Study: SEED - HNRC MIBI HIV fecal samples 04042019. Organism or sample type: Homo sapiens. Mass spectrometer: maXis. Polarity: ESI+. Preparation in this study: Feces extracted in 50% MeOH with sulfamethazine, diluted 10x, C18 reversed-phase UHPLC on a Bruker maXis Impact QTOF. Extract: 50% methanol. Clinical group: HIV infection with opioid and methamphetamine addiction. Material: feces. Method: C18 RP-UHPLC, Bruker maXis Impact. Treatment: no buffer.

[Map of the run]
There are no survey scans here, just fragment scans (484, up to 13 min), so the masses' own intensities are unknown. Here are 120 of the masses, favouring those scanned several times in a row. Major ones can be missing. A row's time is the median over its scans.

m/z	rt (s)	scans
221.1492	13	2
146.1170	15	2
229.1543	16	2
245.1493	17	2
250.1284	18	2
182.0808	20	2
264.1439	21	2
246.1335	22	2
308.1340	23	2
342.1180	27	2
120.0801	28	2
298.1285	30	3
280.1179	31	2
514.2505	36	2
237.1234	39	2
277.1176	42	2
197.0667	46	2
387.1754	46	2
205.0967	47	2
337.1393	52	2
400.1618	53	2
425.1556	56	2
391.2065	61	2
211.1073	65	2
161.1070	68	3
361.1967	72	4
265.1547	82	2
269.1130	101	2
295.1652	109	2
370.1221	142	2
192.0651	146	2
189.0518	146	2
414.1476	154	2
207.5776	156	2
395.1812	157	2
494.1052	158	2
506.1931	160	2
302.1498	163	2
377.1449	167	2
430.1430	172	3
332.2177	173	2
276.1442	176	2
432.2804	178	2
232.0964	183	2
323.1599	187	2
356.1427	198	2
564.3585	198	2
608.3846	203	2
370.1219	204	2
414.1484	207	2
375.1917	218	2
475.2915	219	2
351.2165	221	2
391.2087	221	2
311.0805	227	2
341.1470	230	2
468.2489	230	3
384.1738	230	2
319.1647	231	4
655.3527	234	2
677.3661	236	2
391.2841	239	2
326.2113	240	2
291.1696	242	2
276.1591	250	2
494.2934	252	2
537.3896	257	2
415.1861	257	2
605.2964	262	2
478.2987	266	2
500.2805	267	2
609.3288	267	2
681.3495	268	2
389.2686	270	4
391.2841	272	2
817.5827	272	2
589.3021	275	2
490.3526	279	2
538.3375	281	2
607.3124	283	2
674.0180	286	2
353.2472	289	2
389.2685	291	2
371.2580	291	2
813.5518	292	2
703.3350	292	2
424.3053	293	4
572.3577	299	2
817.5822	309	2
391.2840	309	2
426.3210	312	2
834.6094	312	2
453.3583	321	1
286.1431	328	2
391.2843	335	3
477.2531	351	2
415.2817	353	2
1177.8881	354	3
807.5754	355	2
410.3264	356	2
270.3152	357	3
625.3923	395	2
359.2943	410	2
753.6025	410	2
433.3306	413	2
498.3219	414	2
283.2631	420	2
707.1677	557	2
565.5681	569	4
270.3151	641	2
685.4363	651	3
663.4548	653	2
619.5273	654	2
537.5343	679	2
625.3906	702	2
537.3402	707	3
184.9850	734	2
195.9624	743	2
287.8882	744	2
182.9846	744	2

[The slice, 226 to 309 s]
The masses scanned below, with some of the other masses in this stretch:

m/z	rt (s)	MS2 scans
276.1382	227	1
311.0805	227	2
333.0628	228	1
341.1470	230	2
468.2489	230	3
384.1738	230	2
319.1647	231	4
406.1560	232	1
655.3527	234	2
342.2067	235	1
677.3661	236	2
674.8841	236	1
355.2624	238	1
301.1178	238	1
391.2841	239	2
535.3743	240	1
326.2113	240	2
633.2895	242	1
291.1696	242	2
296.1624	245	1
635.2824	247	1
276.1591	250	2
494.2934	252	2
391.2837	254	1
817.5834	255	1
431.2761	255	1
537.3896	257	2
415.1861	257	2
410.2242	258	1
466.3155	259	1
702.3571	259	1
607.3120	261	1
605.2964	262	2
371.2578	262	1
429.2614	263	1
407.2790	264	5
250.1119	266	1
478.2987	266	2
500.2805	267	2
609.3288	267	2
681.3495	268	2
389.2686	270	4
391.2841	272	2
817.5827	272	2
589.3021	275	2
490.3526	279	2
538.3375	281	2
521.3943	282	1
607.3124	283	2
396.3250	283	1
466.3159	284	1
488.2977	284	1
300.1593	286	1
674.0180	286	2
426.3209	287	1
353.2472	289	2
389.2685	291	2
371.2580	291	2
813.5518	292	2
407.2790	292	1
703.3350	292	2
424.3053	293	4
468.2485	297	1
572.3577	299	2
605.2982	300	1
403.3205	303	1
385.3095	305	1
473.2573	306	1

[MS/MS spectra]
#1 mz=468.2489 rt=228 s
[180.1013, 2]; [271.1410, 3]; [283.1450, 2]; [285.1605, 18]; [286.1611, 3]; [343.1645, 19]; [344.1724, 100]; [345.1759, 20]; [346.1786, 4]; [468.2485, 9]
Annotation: Best ion formula, uncertain: C26H34N3O5+. A better scan would help confirm this. Estimated probability 0.76.
Peak assignments: 468.2485 C26H34N3O5+ precursor; 344.1724 C19H24N2O4+•; 343.1645 C19H23N2O4+ (C7H11NO lost)

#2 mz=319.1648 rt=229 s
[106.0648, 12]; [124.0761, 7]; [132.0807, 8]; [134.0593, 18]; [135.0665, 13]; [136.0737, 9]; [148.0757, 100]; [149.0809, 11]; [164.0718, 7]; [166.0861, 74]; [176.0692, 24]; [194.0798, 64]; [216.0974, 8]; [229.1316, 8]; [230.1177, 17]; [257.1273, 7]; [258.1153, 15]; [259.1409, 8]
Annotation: C17H23N2O4+; most likely C17H22N2O4 as [M+H]+. No structure assigned. Estimated probability 0.86.
Peak assignments: 257.1273 C15H17N2O2+ (C2H6O2 lost); 229.1316 C14H17N2O+ (C3H6O3 lost); 194.0798 C10H12NO3+ (C7H11NO lost); 176.0692 C10H10NO2+ (C7H13NO2 lost); 166.0861 C9H12NO2+ (C8H11NO2 lost); 148.0757 C9H10NO+ (C8H13NO3 lost); 135.0665 C8H9NO+•; 134.0593 C8H8NO+ (C9H15NO3 lost); 132.0807 C9H10N+ (C8H13NO4 lost); 124.0761 C7H10NO+ (C10H13NO3 lost); 106.0648 C7H8N+

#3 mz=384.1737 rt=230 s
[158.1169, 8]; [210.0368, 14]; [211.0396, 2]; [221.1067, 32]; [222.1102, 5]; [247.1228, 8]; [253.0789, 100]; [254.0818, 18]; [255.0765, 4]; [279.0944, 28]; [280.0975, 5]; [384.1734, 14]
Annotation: C21H25N3O2S, seen as [M+H]+. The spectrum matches Quetiapine, OCCOCCN1CCN(C2=Nc3ccccc3Sc3ccccc32)CC1 (MSI level 2).
Peak assignments: 384.1734 C21H26N3O2S+ precursor; 279.0944 C17H15N2S+ (C4H11NO2 lost); 253.0789 C15H13N2S+ (C6H13NO2 lost); 247.1228 C17H15N2+ (C4H11NO2S lost); 221.1067 C15H13N2+ (C6H13NO2S lost); 210.0368 C13H8NS+ from *C1=Nc2ccccc2Sc2ccccc21; 158.1169 C8H16NO2+

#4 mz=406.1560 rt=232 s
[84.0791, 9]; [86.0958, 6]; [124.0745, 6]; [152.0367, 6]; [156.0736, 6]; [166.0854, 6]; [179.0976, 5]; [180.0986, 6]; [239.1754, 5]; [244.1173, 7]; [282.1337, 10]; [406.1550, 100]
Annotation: Comes out with scan 3, and the two masses fit one molecule, C21H25N3O2S, as [M+H]+ there and [M+Na]+ here. So this ion is probably C21H25N3NaO2S+.
Peak assignments: 406.1550 C21H25N3NaO2S+ precursor; 244.1173 C12H17N2NaO2+•; 180.0986 C8H15NNaO2+; 166.0854 C9H12NO2+; 156.0736 C4H11N3NaO2+; 124.0745 C7H10NO+; 86.0958 C5H12N+

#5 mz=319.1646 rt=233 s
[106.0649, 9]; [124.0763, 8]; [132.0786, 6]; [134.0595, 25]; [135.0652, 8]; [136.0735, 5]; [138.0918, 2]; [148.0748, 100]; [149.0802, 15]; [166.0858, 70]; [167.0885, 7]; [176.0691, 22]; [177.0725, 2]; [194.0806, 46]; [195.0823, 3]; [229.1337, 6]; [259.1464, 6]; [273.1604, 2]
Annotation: C17H23N2O4+; most likely C17H22N2O4 as [M+H]+. No structure assigned. Estimated probability 0.88.
Peak assignments: 194.0806 C10H12NO3+ (C7H11NO lost); 176.0691 C10H10NO2+ (C7H13NO2 lost); 166.0858 C9H12NO2+ (C8H11NO2 lost); 148.0748 C9H10NO+ (C8H13NO3 lost); 134.0595 C8H8NO+ (C9H15NO3 lost); 106.0649 C7H8N+

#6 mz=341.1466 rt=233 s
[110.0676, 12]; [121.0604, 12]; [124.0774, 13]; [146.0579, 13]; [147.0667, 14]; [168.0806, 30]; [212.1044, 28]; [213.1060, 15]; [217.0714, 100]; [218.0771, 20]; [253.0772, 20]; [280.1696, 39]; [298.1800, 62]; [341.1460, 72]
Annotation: Elutes with scan 2, and together they fit one molecule, C17H22N2O4, as [M+H]+ there and [M+Na]+ here. That would make the ion C17H22N2NaO4+.
Peak assignments: 341.1460 C17H22N2NaO4+ precursor; 217.0714 C12H11NO3+•; 212.1044 C12H15NNaO+ (C5H7NO3 lost); 168.0806 C12H10N+ (C5H12NNaO4 lost); 147.0667 C9H9NO+•; 146.0579 C7H9NNaO+ (C10H13NO3 lost); 121.0604 C3H9N2O3+

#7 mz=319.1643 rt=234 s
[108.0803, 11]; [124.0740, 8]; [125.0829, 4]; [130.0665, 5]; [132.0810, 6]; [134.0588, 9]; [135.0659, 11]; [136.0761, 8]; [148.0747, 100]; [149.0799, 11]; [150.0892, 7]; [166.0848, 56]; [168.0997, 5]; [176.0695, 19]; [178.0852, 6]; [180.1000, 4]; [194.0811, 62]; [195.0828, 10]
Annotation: C17H23N2O4+; most likely C17H22N2O4 as [M+H]+. No structure assigned. Estimated probability 0.86.
Peak assignments: 194.0811 C10H12NO3+ (C7H11NO lost); 178.0852 C10H12NO2+ (C7H11NO2 lost); 176.0695 C10H10NO2+ (C7H13NO2 lost); 166.0848 C9H12NO2+ (C8H11NO2 lost); 148.0747 C9H10NO+ (C8H13NO3 lost); 134.0588 C8H8NO+ (C9H15NO3 lost); 132.0810 C9H10N+ (C8H13NO4 lost); 108.0803 C7H10N+

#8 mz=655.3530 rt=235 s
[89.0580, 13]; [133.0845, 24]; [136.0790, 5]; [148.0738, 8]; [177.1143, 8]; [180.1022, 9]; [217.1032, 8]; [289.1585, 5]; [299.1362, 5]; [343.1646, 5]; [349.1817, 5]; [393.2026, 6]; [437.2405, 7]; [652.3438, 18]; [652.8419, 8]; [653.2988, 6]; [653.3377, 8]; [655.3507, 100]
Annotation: Best ion formula, uncertain: C30H55O15+. A better scan would help confirm this.

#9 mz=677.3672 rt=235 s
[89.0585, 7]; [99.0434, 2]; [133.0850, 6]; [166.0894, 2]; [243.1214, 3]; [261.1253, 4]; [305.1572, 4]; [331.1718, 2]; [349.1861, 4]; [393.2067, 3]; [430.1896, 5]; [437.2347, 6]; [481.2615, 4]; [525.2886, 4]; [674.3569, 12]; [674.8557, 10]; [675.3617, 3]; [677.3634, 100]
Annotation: Small ions: 133.0850 C6H13O3+, 99.0434 C5H7O2+.

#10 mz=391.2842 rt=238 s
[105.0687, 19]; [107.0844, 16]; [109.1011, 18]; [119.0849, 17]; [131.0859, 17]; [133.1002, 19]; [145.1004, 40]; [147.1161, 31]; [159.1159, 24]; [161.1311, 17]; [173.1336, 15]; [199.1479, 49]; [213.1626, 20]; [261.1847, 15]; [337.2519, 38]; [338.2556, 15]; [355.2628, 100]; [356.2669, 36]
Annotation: Composition C24H39O4+; not identified further. Estimated probability 1.00.
Peak assignments: 337.2519 C24H33O+ (3 H2O lost); 213.1626 C16H21+ (C8H18O4 lost); 199.1479 C15H19+ (C9H20O4 lost); 161.1311 C12H17+; 159.1159 C12H15+; 147.1161 C11H15+; 145.1004 C11H13+; 133.1002 C10H13+; 131.0859 C10H11+; 119.0849 C9H11+; 109.1011 C8H13+; 107.0844 C8H11+; 105.0687 C8H9+

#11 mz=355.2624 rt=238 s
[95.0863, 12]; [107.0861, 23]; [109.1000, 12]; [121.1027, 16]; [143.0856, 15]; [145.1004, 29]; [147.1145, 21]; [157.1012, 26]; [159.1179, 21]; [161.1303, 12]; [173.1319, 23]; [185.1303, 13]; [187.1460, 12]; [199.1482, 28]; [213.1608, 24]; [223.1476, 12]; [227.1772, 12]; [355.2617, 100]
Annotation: Composition C24H35O2+; not identified further.

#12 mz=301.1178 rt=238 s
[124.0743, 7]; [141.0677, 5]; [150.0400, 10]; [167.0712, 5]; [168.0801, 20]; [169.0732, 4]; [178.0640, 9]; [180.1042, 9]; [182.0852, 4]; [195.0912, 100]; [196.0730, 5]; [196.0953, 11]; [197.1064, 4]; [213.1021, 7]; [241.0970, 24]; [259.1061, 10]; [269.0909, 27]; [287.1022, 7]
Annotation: C16H17N2O4+; most likely C16H16N2O4 as [M+H]+. No structure assigned. Estimated probability 0.97.
Chance of each structure for C16H16N2O4 [M+H]+: COC(=O)c1ccc(NC(Cc2ccccc2)C(=O)O)cn1 (in silico), p=22%; not listed, p=78%
Peak assignments: 287.1022 C15H15N2O4+ (CH2 lost); 269.0909 C15H13N2O3+ (CH4O lost); 259.1061 C14H15N2O3+ (C2H2O lost); 241.0970 C14H13N2O2+ (C2H4O2 lost); 213.1021 C13H13N2O+ (C3H4O3 lost); 195.0912 C13H11N2+ (C3H6O4 lost); 178.0640 C13H8N+ (C3H9NO4 lost); 168.0801 C12H10N+ (C4H7NO4 lost); 124.0743 C7H10NO+ (C9H7NO3 lost)

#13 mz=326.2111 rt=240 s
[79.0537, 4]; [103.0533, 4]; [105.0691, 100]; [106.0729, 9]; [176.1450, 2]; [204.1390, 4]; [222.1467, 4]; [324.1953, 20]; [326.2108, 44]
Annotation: Best ion formula, uncertain: C21H28NO2+. Estimated probability 0.68.
Peak assignments: 326.2108 C21H28NO2+ precursor; 105.0691 C8H9+; 103.0533 C8H7+

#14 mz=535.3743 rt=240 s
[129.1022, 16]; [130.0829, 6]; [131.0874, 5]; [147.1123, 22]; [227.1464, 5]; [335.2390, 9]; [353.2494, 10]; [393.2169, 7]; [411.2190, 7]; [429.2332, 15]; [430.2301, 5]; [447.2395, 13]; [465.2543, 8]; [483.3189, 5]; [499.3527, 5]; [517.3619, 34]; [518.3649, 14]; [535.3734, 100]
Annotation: C30H51N2O6+; most likely C30H50N2O6 as [M+H]+. No structure assigned.

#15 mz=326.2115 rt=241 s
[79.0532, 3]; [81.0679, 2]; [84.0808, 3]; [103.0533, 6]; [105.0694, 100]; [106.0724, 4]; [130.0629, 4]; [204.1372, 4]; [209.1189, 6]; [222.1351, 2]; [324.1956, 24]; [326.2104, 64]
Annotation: Best ion formula, uncertain: C21H28NO2+. Estimated probability 0.68.
Peak assignments: 326.2104 C21H28NO2+ precursor; 105.0694 C8H9+; 103.0533 C8H7+

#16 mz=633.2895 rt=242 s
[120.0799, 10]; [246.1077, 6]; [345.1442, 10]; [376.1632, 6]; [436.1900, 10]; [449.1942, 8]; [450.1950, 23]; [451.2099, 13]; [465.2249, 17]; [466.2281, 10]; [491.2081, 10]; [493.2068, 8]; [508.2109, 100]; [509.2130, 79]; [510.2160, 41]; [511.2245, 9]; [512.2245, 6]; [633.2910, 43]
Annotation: Best ion formula, uncertain: C34H41N4O8+. Estimated probability 0.59.
Peak assignments: 633.2910 C34H41N4O8+ precursor; 512.2245 C28H34NO8+ (C6H7N3 lost); 508.2109 C32H30NO5+; 493.2068 C26H29N4O6+ (C8H12O2 lost); 491.2081 C32H29NO4+•; 449.1942 C27H29O6+ (C7H12N4O2 lost); 436.1900 C29H26NO3+ (C5H15N3O5 lost); 376.1632 C22H22N3O3+; 246.1077 C9H16N3O5+; 120.0799 C8H10N+

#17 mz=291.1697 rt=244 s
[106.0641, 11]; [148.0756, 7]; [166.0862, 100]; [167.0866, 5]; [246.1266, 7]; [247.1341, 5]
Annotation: Best ion formula, uncertain: C16H23N2O3+. Estimated probability 0.64.
Chance of each structure for C16H22N2O3 [M+H]+: 3-[N-(cyclohexylcarbamoyl)anilino]propanoic acid, O=C(O)CCN(C(=O)NC1CCCCC1)c1ccccc1, p=7%; 3-[N-(cyclopentylmethylcarbamoyl)anilino]propanoic acid, O=C(O)CCN(C(=O)NCC1CCCC1)c1ccccc1, p=4%; not listed, p=89%
Peak assignments: 166.0862 C9H12NO2+ (C7H11NO lost); 148.0756 C9H10NO+ (C7H13NO2 lost); 106.0641 C7H8N+ (C9H15NO3 lost)

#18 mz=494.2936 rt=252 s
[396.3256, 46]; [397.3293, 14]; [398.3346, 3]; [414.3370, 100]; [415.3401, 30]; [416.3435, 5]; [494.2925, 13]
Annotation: Best ion formula, uncertain: C27H44NO5S+. A better scan would help confirm this.

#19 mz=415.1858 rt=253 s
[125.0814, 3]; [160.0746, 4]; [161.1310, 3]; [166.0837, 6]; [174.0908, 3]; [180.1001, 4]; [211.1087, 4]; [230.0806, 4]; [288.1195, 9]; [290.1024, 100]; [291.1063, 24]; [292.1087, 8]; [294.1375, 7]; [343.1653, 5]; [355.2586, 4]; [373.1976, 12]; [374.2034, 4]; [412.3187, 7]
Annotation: Best ion formula, uncertain: C22H27N2O6+. A better scan would help confirm this.

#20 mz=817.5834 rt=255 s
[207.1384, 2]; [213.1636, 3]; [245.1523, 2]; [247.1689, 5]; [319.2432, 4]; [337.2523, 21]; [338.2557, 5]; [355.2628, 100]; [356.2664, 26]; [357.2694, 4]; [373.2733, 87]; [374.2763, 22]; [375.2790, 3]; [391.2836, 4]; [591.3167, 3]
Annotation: Composition C48H81O10+; not identified further.

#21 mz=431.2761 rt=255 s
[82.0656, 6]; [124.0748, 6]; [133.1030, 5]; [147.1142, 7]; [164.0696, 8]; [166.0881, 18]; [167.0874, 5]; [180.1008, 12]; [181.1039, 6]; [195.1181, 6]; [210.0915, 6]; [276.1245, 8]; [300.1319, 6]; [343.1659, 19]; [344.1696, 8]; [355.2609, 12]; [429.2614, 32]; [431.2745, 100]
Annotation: Small ions: 124.0748 C7H10NO+.

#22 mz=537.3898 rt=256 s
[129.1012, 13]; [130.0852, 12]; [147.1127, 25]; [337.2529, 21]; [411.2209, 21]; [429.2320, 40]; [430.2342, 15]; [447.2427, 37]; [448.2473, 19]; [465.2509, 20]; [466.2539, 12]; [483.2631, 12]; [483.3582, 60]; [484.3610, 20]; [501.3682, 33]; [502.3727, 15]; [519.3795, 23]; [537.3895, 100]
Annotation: C30H53N2O6+; most likely C30H52N2O6 as [M+H]+. No structure assigned.

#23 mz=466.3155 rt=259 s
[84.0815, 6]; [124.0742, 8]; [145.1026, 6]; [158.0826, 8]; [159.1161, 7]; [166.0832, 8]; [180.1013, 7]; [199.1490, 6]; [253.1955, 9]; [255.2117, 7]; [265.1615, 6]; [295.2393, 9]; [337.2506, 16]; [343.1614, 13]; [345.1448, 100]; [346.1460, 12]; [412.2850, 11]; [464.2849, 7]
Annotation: Best ion formula, uncertain: C26H44NO6+. Some main peaks are unassigned, so the spectrum may be mixed.

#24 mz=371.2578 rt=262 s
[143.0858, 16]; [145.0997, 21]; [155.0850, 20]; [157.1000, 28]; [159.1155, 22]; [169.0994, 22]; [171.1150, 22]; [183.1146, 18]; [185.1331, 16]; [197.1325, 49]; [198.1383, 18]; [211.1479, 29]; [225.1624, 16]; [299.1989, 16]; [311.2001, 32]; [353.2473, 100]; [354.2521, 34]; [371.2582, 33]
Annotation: Composition C24H35O3+; not identified further. Possibly formed in the source. Estimated probability 1.00.
Peak assignments: 371.2582 C24H35O3+ precursor; 311.2001 C21H27O2+ (C3H8O lost); 299.1989 C20H27O2+ (C4H8O lost); 225.1624 C17H21+ (C7H14O3 lost); 211.1479 C16H19+ (C8H16O3 lost); 197.1325 C15H17+ (C9H18O3 lost); 169.0994 C13H13+; 159.1155 C12H15+; 157.1000 C12H13+; 155.0850 C12H11+; 145.0997 C11H13+; 143.0858 C11H11+

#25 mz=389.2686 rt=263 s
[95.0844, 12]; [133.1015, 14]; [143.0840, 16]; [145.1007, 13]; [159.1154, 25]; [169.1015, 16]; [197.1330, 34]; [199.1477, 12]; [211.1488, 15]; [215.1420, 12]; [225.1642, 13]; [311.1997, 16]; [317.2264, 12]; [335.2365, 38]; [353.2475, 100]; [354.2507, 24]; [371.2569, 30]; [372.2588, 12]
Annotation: C24H37O4+; most likely C24H36O4 as [M+H]+. No structure assigned. Estimated probability 0.94.
Peak assignments: 371.2569 C24H35O3+ (H2O lost); 335.2365 C24H31O+ (3 H2O lost); 311.1997 C21H27O2+; 215.1420 C15H19O+ (C9H18O3 lost); 199.1477 C15H19+ (C9H18O4 lost); 159.1154 C12H15+; 145.1007 C11H13+; 143.0840 C11H11+; 133.1015 C10H13+; 95.0844 C7H11+

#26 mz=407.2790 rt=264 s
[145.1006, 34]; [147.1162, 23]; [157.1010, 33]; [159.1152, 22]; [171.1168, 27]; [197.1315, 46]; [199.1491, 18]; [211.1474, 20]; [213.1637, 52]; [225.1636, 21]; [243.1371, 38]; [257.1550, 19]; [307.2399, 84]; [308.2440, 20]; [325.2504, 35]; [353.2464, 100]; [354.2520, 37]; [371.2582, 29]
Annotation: Likely 3-alpha-7-beta-12-keto, CC(CCC(=O)O)C1CCC2C3C(O)CC4CC(O)CCC4(C)C3CC(=O)C12C (C24H38O5, [M+H]+). Estimated probability 0.78. Class: Steroids and steroid derivatives.
Chance of each structure for C24H38O5 [M+H]+: 3-alpha-7-beta-12-keto, CC(CCC(=O)O)C1CCC2C3C(O)CC4CC(O)CCC4(C)C3CC(=O)C12C, p=78%; CC(CCC(=O)O)C1CC(=O)C2C3CCC4CC(O)CCC4(C)C3CC(O)C12C, p=3%; not listed, p=19%
Peak assignments: 353.2464 C24H33O2+ (3 H2O lost); 325.2504 C23H33O+; 307.2399 C23H31+; 213.1637 C16H21+ (C8H18O5 lost); 211.1474 C16H19+; 197.1315 C15H17+; 171.1168 C13H15+; 159.1152 C12H15+; 157.1010 C12H13+; 147.1162 C11H15+; 145.1006 C11H13+

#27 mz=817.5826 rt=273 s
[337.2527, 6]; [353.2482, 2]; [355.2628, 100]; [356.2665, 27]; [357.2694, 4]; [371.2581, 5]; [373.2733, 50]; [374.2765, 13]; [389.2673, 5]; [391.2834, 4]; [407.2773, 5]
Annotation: Composition C48H81O10+; not identified further.

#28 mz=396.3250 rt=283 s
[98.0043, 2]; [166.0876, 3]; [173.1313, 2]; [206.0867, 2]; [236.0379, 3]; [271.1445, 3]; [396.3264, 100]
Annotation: Composition C27H42NO+; not identified further. A better scan would help confirm this.

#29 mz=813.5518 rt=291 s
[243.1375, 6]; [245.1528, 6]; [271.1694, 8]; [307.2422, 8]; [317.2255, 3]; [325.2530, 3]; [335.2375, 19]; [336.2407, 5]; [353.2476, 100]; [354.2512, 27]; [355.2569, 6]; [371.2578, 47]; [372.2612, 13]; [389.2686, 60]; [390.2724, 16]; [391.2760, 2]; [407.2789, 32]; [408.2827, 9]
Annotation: Composition C48H77O10+; not identified further.

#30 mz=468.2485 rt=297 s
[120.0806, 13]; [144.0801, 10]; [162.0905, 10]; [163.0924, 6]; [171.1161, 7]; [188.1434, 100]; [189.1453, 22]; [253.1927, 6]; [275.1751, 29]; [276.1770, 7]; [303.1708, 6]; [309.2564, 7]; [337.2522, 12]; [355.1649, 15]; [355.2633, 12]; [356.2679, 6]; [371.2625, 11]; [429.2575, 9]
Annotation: Small ions: 171.1161 C13H15+, 144.0801 C10H10N+, 120.0806 C8H10N+.

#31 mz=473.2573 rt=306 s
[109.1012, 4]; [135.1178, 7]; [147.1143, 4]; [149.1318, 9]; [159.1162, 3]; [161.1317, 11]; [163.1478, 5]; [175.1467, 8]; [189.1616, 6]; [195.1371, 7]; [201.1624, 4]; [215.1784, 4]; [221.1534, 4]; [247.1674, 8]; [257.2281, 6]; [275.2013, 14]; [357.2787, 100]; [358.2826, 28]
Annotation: Composition C24H41O7S+; not identified further.

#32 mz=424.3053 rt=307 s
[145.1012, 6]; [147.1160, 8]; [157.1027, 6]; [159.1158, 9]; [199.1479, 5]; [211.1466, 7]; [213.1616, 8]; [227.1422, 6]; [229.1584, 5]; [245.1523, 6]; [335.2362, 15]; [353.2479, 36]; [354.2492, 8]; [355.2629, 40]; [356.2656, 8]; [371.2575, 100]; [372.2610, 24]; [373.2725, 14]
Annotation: [M+NH4]+ of C24H38O5; probably 3-Dehydrocholic acid, CC(CCC(=O)O)C1CCC2C3C(O)CC4CC(=O)CCC4(C)C3CC(O)C12C or a near isomer. Estimated probability 0.83.
Chance of each structure for C24H38O5 [M+NH4]+: 3-Dehydrocholic acid, CC(CCC(=O)O)C1CCC2C3C(O)CC4CC(=O)CCC4(C)C3CC(O)C12C, p=37%; not listed, p=63%
Peak assignments: 371.2575 C24H35O3+ (2 H2O + NH3 lost); 335.2362 C24H31O+; 229.1584 C16H21O+; 227.1422 C16H19O+; 211.1466 C16H19+; 199.1479 C15H19+; 159.1158 C12H15+; 147.1160 C11H15+; 145.1012 C11H13+

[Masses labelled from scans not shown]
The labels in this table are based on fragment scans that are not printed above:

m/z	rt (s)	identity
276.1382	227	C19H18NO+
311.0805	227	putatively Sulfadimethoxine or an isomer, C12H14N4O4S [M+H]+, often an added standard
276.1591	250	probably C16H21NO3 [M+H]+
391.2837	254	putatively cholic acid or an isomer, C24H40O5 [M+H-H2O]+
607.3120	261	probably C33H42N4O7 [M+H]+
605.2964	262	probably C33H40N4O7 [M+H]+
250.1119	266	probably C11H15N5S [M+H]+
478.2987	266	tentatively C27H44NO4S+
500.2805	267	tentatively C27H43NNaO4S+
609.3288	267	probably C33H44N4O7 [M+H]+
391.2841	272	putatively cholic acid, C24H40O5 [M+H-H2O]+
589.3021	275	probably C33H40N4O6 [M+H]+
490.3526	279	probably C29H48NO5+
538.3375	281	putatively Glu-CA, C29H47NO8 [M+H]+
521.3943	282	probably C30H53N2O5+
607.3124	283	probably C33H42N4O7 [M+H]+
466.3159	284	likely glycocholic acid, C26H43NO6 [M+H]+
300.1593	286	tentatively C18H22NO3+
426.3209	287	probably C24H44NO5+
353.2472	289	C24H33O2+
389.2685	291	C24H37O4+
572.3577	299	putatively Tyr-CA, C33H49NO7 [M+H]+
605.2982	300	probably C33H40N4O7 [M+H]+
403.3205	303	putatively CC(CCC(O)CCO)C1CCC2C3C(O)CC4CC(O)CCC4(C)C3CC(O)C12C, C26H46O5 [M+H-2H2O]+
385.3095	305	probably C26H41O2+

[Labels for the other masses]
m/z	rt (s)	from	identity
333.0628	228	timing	probably [M+Na]+ of the molecule that gives 311.0805 (putatively Sulfadimethoxine or an isomer), often an added standard
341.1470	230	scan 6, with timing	probably [M+Na]+ of the molecule that gives 319.1647 (C17H22N2O4)
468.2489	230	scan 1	tentatively C26H34N3O5+
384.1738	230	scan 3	putatively Quetiapine, C21H25N3O2S [M+H]+
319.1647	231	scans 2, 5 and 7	probably C17H22N2O4 [M+H]+
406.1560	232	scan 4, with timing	probably [M+Na]+ of the molecule that gives 384.1738 (putatively Quetiapine)
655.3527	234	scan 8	tentatively C30H55O15+
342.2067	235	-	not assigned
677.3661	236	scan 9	not assigned
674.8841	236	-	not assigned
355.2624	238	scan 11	probably C24H35O2+
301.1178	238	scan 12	probably C16H16N2O4 [M+H]+
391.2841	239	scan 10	C24H39O4+
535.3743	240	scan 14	probably C30H50N2O6 [M+H]+
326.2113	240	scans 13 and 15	tentatively C21H28NO2+
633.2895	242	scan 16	tentatively C34H41N4O8+
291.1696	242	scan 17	tentatively C16H23N2O3+
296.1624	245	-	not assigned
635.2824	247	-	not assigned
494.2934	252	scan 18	tentatively C27H44NO5S+
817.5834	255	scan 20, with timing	probably [2M+H]+ of the molecule that gives 391.2837 (putatively cholic acid or an isomer)
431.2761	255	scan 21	not assigned
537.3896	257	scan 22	probably C30H52N2O6 [M+H]+
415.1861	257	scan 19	tentatively C22H27N2O6+
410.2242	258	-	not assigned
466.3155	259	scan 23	tentatively C26H44NO6+ (the spectrum may be mixed)
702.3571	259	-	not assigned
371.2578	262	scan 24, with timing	probably [M+H-2H2O]+ of the molecule that gives 407.2790 (likely 3-alpha-7-beta-12-keto)
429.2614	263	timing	probably [M+Na]+ of the molecule that gives 407.2790 (likely 3-alpha-7-beta-12-keto)
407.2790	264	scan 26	likely 3-alpha-7-beta-12-keto, C24H38O5 [M+H]+
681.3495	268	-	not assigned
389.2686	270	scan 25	probably C24H36O4 [M+H]+
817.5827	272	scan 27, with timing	probably [2M+H]+ of the molecule that gives 391.2841 (putatively cholic acid)
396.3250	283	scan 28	probably C27H42NO+
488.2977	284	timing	probably [M+Na]+ of the molecule that gives 466.3159 (likely glycocholic acid)
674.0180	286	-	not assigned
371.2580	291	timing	probably [M+H-2H2O]+ of the molecule that gives 424.3053 (likely 3-Dehydrocholic acid or an isomer)
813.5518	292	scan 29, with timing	probably [2M+H]+ of the molecule that gives 424.3053 (likely 3-Dehydrocholic acid or an isomer)
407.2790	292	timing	probably [M+H]+ of the molecule that gives 424.3053 (likely 3-Dehydrocholic acid or an isomer)
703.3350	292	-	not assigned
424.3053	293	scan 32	likely 3-Dehydrocholic acid or an isomer, C24H38O5 [M+NH4]+
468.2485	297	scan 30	not assigned
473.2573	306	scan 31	probably C24H41O7S+

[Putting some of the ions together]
- At 227 s, 2 masses probably come from one molecule, putatively Sulfadimethoxine or an isomer (C12H14N4O4S), often an added standard: 311.0805 [M+H]+ and 333.0628 [M+Na]+.
- At 230 s, 2 masses probably come from one molecule, putatively Quetiapine (C21H25N3O2S): 384.1738 [M+H]+ and 406.1560 [M+Na]+.
- At 231 s, 2 masses probably come from one molecule, C17H22N2O4: 319.1647 [M+H]+ and 341.1470 [M+Na]+.
- At 254 s, 2 masses probably come from one molecule, putatively cholic acid or an isomer (C24H40O5): 391.2837 [M+H-H2O]+ and 817.5834 [2M+H]+.
- At 264 s, 3 masses probably come from one molecule, likely 3-alpha-7-beta-12-keto (C24H38O5): 407.2790 [M+H]+, 429.2614 [M+Na]+ and 371.2578 [M+H-2H2O]+.
- At 272 s, 2 masses probably come from one molecule, putatively cholic acid (C24H40O5): 391.2841 [M+H-H2O]+ and 817.5827 [2M+H]+.
- At 284 s, 2 masses probably come from one molecule, likely glycocholic acid (C26H43NO6): 466.3159 [M+H]+ and 488.2977 [M+Na]+.
- At 293 s, 4 masses probably come from one molecule, likely 3-Dehydrocholic acid or an isomer (C24H38O5): 424.3053 [M+NH4]+, 407.2790 [M+H]+, 371.2580 [M+H-2H2O]+ and 813.5518 [2M+H]+.